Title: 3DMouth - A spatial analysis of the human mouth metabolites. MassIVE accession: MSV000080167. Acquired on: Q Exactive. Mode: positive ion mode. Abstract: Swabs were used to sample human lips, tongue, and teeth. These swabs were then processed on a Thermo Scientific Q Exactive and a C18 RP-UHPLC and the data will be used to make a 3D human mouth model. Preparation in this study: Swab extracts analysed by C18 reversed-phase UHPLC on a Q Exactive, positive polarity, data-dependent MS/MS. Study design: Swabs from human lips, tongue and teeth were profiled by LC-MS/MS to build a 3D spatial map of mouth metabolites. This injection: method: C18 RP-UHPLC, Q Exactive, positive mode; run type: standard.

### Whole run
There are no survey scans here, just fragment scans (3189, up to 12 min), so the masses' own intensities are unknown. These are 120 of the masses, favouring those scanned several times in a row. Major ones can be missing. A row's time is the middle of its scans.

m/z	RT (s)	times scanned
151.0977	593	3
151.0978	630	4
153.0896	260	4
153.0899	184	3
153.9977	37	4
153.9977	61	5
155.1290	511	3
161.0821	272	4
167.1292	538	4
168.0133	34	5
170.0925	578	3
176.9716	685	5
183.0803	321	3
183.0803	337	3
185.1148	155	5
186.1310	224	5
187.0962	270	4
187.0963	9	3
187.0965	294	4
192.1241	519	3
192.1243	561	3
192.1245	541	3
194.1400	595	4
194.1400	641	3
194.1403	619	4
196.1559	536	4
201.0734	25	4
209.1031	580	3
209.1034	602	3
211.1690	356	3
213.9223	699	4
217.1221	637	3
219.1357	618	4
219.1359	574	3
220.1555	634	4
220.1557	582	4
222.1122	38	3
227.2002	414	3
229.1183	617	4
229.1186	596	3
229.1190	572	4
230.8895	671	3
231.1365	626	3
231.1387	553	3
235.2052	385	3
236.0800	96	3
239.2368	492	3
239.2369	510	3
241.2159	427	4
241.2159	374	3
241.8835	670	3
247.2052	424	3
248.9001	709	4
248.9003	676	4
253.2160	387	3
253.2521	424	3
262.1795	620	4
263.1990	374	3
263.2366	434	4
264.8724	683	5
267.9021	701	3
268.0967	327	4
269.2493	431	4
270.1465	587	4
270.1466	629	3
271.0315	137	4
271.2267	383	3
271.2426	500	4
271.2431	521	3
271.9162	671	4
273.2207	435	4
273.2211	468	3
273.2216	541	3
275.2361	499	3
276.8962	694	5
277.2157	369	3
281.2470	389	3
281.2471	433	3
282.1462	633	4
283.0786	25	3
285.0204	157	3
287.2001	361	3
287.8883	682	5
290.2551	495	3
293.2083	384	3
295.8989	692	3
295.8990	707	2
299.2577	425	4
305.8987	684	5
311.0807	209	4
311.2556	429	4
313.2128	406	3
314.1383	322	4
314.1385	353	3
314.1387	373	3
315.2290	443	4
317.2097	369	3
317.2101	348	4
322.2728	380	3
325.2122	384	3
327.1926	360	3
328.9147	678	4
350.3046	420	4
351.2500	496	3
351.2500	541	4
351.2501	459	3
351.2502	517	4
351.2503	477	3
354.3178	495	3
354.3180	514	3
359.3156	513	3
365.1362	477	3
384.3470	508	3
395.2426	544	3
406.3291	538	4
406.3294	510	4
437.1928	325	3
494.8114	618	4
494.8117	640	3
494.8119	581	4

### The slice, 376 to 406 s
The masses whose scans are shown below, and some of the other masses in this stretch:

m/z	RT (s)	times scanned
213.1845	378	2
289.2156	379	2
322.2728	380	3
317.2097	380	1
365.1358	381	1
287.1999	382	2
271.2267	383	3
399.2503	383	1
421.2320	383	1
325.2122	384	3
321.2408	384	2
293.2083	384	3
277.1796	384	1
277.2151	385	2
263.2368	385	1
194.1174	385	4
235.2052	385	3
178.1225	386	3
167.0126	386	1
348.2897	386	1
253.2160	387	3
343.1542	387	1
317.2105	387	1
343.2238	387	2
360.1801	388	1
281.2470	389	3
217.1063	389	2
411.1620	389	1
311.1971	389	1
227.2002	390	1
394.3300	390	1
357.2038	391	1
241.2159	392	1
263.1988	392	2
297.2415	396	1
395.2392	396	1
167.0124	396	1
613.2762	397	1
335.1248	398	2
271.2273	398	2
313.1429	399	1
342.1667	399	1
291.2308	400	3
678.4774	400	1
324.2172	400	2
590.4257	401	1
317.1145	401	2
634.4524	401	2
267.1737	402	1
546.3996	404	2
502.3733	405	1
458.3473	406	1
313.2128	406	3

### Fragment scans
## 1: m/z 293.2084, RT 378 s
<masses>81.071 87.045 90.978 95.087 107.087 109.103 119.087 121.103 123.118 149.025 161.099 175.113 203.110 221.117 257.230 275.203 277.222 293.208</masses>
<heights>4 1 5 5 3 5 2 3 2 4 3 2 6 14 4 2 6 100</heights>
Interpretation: The ion is C16H30NaO3+. Another ion of the same compound would help confirm this.

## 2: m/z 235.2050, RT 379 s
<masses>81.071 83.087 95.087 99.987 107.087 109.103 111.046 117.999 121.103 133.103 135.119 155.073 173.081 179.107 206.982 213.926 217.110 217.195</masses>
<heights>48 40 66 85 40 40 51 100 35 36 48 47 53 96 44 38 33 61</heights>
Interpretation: The ion is C16H27O+. This scan alone may not settle the call.

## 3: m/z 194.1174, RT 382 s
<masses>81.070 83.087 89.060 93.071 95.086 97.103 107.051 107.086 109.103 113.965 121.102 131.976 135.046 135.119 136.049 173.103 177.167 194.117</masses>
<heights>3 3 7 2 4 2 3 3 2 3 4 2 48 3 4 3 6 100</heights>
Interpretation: Tentative composition C11H16NO2+. This scan alone may not settle the call.

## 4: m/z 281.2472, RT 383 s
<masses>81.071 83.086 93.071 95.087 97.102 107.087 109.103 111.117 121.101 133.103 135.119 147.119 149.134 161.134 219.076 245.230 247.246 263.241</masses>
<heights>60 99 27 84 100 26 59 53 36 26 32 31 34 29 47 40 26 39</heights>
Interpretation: The ion is C18H33O2+. Confidence 0.98. Likely class: Fatty Acyls. This scan alone may not settle the call.
Peak formulas, by exact mass: 81.071: C6H9+; 83.086: C6H11+; 93.071: C7H9+; 95.087: C7H11+; 97.102: C7H13+; 111.117: C8H15+; 121.101: C9H13+

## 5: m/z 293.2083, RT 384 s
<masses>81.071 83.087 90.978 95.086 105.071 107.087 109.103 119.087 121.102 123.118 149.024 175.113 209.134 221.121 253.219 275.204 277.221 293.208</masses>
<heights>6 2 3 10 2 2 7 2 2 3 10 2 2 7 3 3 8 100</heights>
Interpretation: The ion is C16H30NaO3+. Another ion of the same compound would help confirm this.

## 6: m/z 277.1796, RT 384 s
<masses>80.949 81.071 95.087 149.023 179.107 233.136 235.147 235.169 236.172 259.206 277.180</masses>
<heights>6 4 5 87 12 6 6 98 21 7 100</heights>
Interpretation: C17H25O3+; most likely C17H24O3 as [M+H]+. No structure assigned. Confidence 0.84.
Possible structures for C17H24O3 [M+H]+ (probability): (2,6-ditert-butyl-4-formylphenyl) acetate, CC(=O)Oc1c(C(C)(C)C)cc(C=O)cc1C(C)(C)C, p=17%; (2,4-ditert-butyl-6-formylphenyl) acetate, CC(=O)Oc1c(C=O)cc(C(C)(C)C)cc1C(C)(C)C, p=3%; not listed, p=80%
Peak formulas, by exact mass: 81.071: C6H9+; 149.023: C8H5O3+; 179.107: C11H15O2+ (C6H10O lost); 235.169: C15H23O2+ (C2H2O lost); 277.180: C17H25O3+ precursor

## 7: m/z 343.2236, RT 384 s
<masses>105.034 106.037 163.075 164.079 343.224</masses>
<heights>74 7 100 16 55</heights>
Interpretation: Ranked ion formulas (unconfirmed): C17H31N2O5+, score 0.18.

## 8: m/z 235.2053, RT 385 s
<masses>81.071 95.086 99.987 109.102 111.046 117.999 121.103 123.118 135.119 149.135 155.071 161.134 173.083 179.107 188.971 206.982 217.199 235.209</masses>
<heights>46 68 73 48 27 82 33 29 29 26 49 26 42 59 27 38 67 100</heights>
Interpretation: Tentative composition C16H27O+.

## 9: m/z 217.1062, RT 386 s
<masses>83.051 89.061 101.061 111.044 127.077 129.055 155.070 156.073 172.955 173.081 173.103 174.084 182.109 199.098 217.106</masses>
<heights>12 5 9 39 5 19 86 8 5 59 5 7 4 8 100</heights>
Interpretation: Ranked ion formulas (unconfirmed): C10H17O5+, score 0.80. Top candidate: [M+H]+ of C10H16O5. If C10H17O5+: peaks explained: 199.098 C10H15O4+, 173.081 C8H13O4+, 155.070 C8H11O3+, 129.055 C6H9O3+, 111.044 C6H7O2+, 89.061 C4H9O2+.

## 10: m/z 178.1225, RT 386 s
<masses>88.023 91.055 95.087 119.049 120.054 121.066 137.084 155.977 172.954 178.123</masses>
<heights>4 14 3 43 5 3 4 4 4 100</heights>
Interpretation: The ion is C11H16NO+. This scan alone may not settle the call. Confidence 0.96.
Peak formulas, by exact mass: 91.055: C7H7+ (C4H9NO lost); 95.087: C7H11+ (C4H5NO lost); 119.049: C8H7O+ (C3H9N lost); 121.066: C8H9O+ (C3H7N lost); 178.123: C11H16NO+ precursor

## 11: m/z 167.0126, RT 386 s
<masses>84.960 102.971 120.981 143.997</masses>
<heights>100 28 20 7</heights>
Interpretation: Reads as inorganic or metal-containing ion. Confidence 0.80.

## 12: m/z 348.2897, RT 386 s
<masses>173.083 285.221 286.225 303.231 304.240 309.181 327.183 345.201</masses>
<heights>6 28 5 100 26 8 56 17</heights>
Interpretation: Tentative composition C22H38NO2+. Confidence 0.54.
Peak formulas, by exact mass: 285.221: C20H29O+; 303.231: C20H31O2+ (C2H7N lost); 304.240: C20H32O2+•

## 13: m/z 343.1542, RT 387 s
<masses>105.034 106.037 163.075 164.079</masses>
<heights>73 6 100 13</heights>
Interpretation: [M+H]+ of C20H22O5; best candidate, uncertain: Di(propylene glycol) dibenzoate, CC(COCC(C)OC(=O)c1ccccc1)OC(=O)c1ccccc1. Confidence 0.61. Likely class: Benzene and substituted derivatives.
Possible structures for C20H22O5 [M+H]+ (probability): Di(propylene glycol) dibenzoate, CC(COCC(C)OC(=O)c1ccccc1)OC(=O)c1ccccc1, p=61%; 2-(2-benzoyloxypropoxy)propyl benzoate, CC(COC(=O)c1ccccc1)OCC(C)OC(=O)c1ccccc1, p=11%; 3-(3-benzoyloxypropoxy)propyl benzoate, O=C(OCCCOCCCOC(=O)c1ccccc1)c1ccccc1, p=10%; 2-(1-benzoyloxypropan-2-yloxy)propyl benzoate, CC(COC(=O)c1ccccc1)OC(C)COC(=O)c1ccccc1, p=9%; not listed, p=9%
Peak formulas, by exact mass: 105.034: C7H5O+; 163.075: C10H11O2+

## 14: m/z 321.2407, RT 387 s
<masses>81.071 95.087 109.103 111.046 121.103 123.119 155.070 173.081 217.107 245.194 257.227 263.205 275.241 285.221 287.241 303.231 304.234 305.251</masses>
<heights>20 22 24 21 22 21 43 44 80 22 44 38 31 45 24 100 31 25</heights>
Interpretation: Tentative composition C20H33O3+. This scan alone may not settle the call. Confidence 0.83.
Peak formulas, by exact mass: 95.087: C7H11+; 109.103: C8H13+; 111.046: C6H7O2+; 121.103: C9H13+; 155.070: C8H11O3+; 257.227: C19H29+ (CH2O2 + H2O lost); 285.221: C20H29O+ (2 H2O lost); 303.231: C20H31O2+ (H2O lost)

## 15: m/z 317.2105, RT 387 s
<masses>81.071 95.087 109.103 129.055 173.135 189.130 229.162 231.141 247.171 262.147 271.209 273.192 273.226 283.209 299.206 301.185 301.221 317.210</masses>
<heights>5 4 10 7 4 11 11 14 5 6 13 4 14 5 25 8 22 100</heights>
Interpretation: Tentative composition C20H29O3+. The call may need more than this one scan.

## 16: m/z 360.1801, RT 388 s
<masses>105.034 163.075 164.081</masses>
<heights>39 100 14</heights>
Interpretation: Elutes with scan 13, and together they fit one molecule, C20H22O5, as [M+H]+ there and [M+NH4]+ here. [M+NH4]+ of C20H22O5; best candidate, uncertain: Di(propylene glycol) dibenzoate, CC(COCC(C)OC(=O)c1ccccc1)OC(=O)c1ccccc1. Confidence 0.63. Likely class: Benzene and substituted derivatives.
Possible structures for C20H22O5 [M+NH4]+ (probability): Di(propylene glycol) dibenzoate, CC(COCC(C)OC(=O)c1ccccc1)OC(=O)c1ccccc1, p=63%; 2-(2-benzoyloxypropoxy)propyl benzoate, CC(COC(=O)c1ccccc1)OCC(C)OC(=O)c1ccccc1, p=14%; 2-(1-benzoyloxypropan-2-yloxy)propyl benzoate, CC(COC(=O)c1ccccc1)OC(C)COC(=O)c1ccccc1, p=6%; 3-(3-benzoyloxypropoxy)propyl benzoate, O=C(OCCCOCCCOC(=O)c1ccccc1)c1ccccc1, p=4%; not listed, p=13%
Peak formulas, by exact mass: 105.034: C7H5O+; 163.075: C10H11O2+

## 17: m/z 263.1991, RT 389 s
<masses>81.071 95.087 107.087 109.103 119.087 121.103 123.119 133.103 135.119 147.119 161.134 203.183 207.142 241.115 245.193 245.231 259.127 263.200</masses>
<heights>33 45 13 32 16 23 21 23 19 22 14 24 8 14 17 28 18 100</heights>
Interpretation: Tentative composition C17H27O2+. This scan alone may not settle the call. Much of the strong signal is not assigned to this ion.

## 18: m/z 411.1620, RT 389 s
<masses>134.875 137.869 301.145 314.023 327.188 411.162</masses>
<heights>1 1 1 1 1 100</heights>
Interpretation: Tentative composition C18H28NaO9+. Another ion of the same compound would help confirm this.

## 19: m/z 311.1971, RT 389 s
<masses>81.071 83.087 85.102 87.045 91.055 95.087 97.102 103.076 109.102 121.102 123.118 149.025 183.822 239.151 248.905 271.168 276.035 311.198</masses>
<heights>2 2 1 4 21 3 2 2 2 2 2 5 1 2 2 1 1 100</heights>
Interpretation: By mass alone: 123.118 C9H15+, 121.102 C9H13+, 109.102 C8H13+, 103.076 C5H11O2+, 97.102 C7H13+, 95.087 C7H11+, 91.055 C7H7+, 87.045 C4H7O2+, 85.102 C6H13+, 83.087 C6H11+, 81.071 C6H9+. Possible markers: 91.055 (benzyl or tropylium). Ranked ion formulas (unconfirmed): C16H27N2O4+, score 0.34.

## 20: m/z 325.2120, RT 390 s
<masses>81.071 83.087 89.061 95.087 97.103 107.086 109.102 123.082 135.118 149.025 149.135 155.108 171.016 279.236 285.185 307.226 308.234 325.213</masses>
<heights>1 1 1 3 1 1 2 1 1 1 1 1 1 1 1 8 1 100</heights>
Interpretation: Tentative composition C20H30NaO2+. Another ion of the same compound would help confirm this.

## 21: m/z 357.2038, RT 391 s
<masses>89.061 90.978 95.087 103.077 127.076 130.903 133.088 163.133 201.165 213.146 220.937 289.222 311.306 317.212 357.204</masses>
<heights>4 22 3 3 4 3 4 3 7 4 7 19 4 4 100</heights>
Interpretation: By mass alone: 163.133 C8H19O3+, 127.076 C7H11O2+, 103.077 C5H11O2+, 95.087 C7H11+, 89.061 C4H9O2+. Possible markers: 89.061 (polyethylene glycol unit).

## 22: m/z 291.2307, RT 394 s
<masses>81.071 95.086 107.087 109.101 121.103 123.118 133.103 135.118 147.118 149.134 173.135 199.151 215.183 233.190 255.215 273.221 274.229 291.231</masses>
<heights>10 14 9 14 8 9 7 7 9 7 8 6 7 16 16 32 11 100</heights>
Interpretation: Tentative composition C17H32NaO2+.

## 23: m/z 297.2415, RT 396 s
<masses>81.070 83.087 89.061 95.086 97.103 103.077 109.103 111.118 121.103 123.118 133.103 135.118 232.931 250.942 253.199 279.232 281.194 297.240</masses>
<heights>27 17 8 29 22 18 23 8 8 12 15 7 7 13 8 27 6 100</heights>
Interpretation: Neutral losses: H2O to 279.232. By mass alone: 111.118 C8H15+, 97.103 C7H13+, 95.086 C7H11+, 89.061 C4H9O2+, 81.070 C6H9+. Possible markers: 89.061 (polyethylene glycol unit).

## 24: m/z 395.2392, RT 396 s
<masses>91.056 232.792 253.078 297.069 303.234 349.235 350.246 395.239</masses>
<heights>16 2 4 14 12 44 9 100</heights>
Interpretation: Neutral losses: CH2O2 to 349.235. By mass alone: 91.056 C7H7+. Possible markers: 91.056 (benzyl or tropylium).

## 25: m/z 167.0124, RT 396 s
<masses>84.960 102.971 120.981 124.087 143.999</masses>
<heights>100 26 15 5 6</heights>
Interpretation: Reads as inorganic or metal-containing ion. Confidence 0.80.

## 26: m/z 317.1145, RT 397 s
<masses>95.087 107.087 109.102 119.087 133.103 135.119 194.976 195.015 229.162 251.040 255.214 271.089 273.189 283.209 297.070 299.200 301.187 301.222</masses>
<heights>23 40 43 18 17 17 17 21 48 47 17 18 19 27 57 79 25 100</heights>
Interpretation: By mass alone: 119.087 C9H11+, 109.102 C8H13+, 107.087 C8H11+, 95.087 C7H11+.

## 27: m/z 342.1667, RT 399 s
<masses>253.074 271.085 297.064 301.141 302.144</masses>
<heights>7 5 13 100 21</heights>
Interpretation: Ranked ion formulas (unconfirmed): C13H29NO7P+, score 0.14.

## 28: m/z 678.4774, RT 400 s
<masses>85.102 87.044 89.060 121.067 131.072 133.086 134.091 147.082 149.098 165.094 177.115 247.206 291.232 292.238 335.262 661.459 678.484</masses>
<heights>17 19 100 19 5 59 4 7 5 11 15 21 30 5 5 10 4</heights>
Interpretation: [M+NH4]+ of C35H64O11; a weak lead is CCCCCCCCCc1ccc(OCCOCCOCCOCCOCCOCCOCCOCCOCCOCCO)cc1 or something close to it. Confidence 0.52.
Possible structures for C35H64O11 [M+NH4]+ (probability): CCCCCCCCCc1ccc(OCCOCCOCCOCCOCCOCCOCCOCCOCCOCCO)cc1, p=18%; CCCCCCC(C)(C)c1ccc(OCCOCCOCCOCCOCCOCCOCCOCCOCCOCCO)cc1, p=14%; CC(C)CC(C)CC(C)c1ccc(OCCOCCOCCOCCOCCOCCOCCOCCOCCOCCO)cc1, p=6%; not listed, p=62%
Peak formulas, by exact mass: 85.102: C6H13+; 87.044: C4H7O2+; 89.060: C4H9O2+; 131.072: C6H11O3+; 133.086: C6H13O3+; 147.082: C10H11O+; 177.115: C11H15NO+•; 247.206: C17H27O+; 291.232: C19H31O2+; 678.484: C35H68NO11+ precursor

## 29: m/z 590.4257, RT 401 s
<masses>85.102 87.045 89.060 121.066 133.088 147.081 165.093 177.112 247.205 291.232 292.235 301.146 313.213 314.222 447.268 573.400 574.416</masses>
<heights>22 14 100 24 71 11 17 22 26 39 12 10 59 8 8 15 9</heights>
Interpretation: [M+NH4]+ of C31H56O9; a weak lead is CCCCCCCCCc1ccc(OCCOCCOCCOCCOCCOCCOCCOCCO)cc1 or something close to it. Confidence 0.52. Likely class: Phenol ethers.
Possible structures for C31H56O9 [M+NH4]+ (probability): CCCCCCCCCc1ccc(OCCOCCOCCOCCOCCOCCOCCOCCO)cc1, p=30%; CCCCCCC(C)(C)c1ccc(OCCOCCOCCOCCOCCOCCOCCOCCO)cc1, p=20%; not listed, p=50%
Peak formulas, by exact mass: 85.102: C6H13+; 87.045: C4H7O2+; 147.081: C10H11O+; 247.205: C17H27O+; 291.232: C19H31O2+; 301.146: C18H21O4+; 573.400: C31H57O9+ (NH3 lost)

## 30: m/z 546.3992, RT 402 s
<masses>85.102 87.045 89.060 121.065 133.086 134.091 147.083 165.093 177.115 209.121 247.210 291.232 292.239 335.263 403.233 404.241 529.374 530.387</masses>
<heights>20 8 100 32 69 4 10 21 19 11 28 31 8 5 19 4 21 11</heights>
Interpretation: [M+NH4]+ of C29H52O8; a weak lead is CCCCCCCCCc1ccc(OCCOCCOCCOCCOCCOCCOCCO)cc1 or something close to it. Confidence 0.52. Likely class: Benzene and substituted derivatives.
Possible structures for C29H52O8 [M+NH4]+ (probability): CCCCCCCCCc1ccc(OCCOCCOCCOCCOCCOCCOCCO)cc1, p=22%; CCCCCCC(C)(C)c1ccc(OCCOCCOCCOCCOCCOCCOCCO)cc1, p=18%; not listed, p=60%
Peak formulas, by exact mass: 85.102: C6H13+; 87.045: C4H7O2+; 121.065: C8H9O+; 209.121: C15H15N+•; 291.232: C19H31O2+; 403.233: C20H35O8+; 529.374: C29H53O8+ (NH3 lost)

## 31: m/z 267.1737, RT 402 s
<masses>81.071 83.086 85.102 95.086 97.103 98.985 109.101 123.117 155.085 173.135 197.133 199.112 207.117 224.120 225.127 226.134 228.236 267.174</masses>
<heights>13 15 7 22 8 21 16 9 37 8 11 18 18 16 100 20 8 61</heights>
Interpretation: Neutral losses: C3H6 to 225.127, C5H8 to 199.112. Ranked ion formulas (unconfirmed): C19H23O+, score 0.79. If C19H23O+: fragments: 225.127 C16H17O+, 207.117 C16H15+, 199.112 C14H15O+, 197.133 C15H17+, 155.085 C12H11+, 123.117 C9H15+, 109.101 C8H13+, 97.103 C7H13+, 95.086 C7H11+, 85.102 C6H13+, 83.086 C6H11+, 81.071 C6H9+.

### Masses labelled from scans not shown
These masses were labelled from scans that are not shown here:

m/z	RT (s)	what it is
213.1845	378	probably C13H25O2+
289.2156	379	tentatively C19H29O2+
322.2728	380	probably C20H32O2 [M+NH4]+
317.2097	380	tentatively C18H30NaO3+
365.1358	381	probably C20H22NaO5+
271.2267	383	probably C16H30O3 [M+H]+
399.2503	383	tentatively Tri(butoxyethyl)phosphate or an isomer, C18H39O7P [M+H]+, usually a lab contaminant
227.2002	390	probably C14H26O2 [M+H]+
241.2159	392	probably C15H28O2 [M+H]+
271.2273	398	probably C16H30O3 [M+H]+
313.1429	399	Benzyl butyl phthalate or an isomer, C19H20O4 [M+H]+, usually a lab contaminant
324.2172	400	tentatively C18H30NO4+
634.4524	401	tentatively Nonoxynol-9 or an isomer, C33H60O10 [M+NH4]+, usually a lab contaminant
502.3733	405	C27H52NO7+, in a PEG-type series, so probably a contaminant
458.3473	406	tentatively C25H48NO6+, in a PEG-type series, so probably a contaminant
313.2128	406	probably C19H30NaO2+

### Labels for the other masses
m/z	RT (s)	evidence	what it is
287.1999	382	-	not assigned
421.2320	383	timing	probably [M+Na]+ of the molecule that gives 399.2503 (tentatively Tri(butoxyethyl)phosphate or an isomer), usually a lab contaminant
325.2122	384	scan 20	tentatively C20H30NaO2+
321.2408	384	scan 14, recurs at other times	tentatively C20H33O3+ (perhaps background, or a peak's tail)
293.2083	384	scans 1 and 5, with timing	probably [M+Na]+ of the molecule that gives 271.2267 (C16H30O3)
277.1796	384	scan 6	probably C17H24O3 [M+H]+
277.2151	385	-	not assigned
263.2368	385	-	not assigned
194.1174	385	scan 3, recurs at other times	tentatively C11H16NO2+ (perhaps background, or a peak's tail)
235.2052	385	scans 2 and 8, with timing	probably [M+H-2H2O]+ of the molecule that gives 271.2267 (C16H30O3)
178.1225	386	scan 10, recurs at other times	probably C11H16NO+ (perhaps background, or a peak's tail)
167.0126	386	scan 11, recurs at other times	probably an inorganic or metal-containing ion (perhaps background, or a peak's tail)
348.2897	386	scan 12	tentatively C22H38NO2+
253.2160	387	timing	probably [M+H-H2O]+ of the molecule that gives 271.2267 (C16H30O3)
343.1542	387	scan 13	tentatively Di(propylene glycol) dibenzoate, C20H22O5 [M+H]+, usually a lab contaminant
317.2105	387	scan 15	tentatively C20H29O3+
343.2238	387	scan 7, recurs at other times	not assigned (perhaps background, or a peak's tail)
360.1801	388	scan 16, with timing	probably [M+NH4]+ of the molecule that gives 343.1542 (tentatively Di(propylene glycol) dibenzoate), usually a lab contaminant
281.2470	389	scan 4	probably C18H33O2+
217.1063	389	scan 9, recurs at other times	not assigned (perhaps background, or a peak's tail)
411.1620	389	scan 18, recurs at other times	tentatively C18H28NaO9+ (perhaps background, or a peak's tail)
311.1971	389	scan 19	not assigned
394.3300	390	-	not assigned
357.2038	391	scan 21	not assigned
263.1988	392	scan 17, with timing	tentatively C17H27O2+ (the spectrum may be mixed), though it may just be [M+Na]+ of the molecule that gives 241.2159 (C15H28O2)
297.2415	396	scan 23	not assigned
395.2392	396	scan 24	not assigned
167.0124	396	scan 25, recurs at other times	probably an inorganic or metal-containing ion (perhaps background, or a peak's tail)
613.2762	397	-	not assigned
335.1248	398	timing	probably [M+Na]+ of the molecule that gives 313.1429 (Benzyl butyl phthalate or an isomer), usually a lab contaminant
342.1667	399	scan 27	not assigned
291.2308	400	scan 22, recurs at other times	tentatively C17H32NaO2+ (perhaps background, or a peak's tail)
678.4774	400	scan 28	tentatively CCCCCCCCCc1ccc(OCCOCCOCCOCCOCCOCCOCCOCCOCCOCCO)cc1 or an isomer, C35H64O11 [M+NH4]+, usually a lab contaminant
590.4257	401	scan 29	tentatively CCCCCCCCCc1ccc(OCCOCCOCCOCCOCCOCCOCCOCCO)cc1 or an isomer, C31H56O9 [M+NH4]+, usually a lab contaminant
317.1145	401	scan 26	not assigned
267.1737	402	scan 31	not assigned
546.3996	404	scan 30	tentatively CCCCCCCCCc1ccc(OCCOCCOCCOCCOCCOCCOCCO)cc1 or an isomer, C29H52O8 [M+NH4]+, usually a lab contaminant

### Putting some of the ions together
- At 383 s, 4 masses probably come from one molecule, C16H30O3: 271.2267 [M+H]+, 293.2083 [M+Na]+, 253.2160 [M+H-H2O]+ and 235.2052 [M+H-2H2O]+.
- At 383 s, 2 masses probably come from one molecule, tentatively Tri(butoxyethyl)phosphate or an isomer (C18H39O7P), usually a lab contaminant: 399.2503 [M+H]+ and 421.2320 [M+Na]+.
- At 387 s, 2 masses probably come from one molecule, tentatively Di(propylene glycol) dibenzoate (C20H22O5), usually a lab contaminant: 343.1542 [M+H]+ and 360.1801 [M+NH4]+.
- At 399 s, 2 masses probably come from one molecule, Benzyl butyl phthalate or an isomer (C19H20O4), usually a lab contaminant: 313.1429 [M+H]+ and 335.1248 [M+Na]+.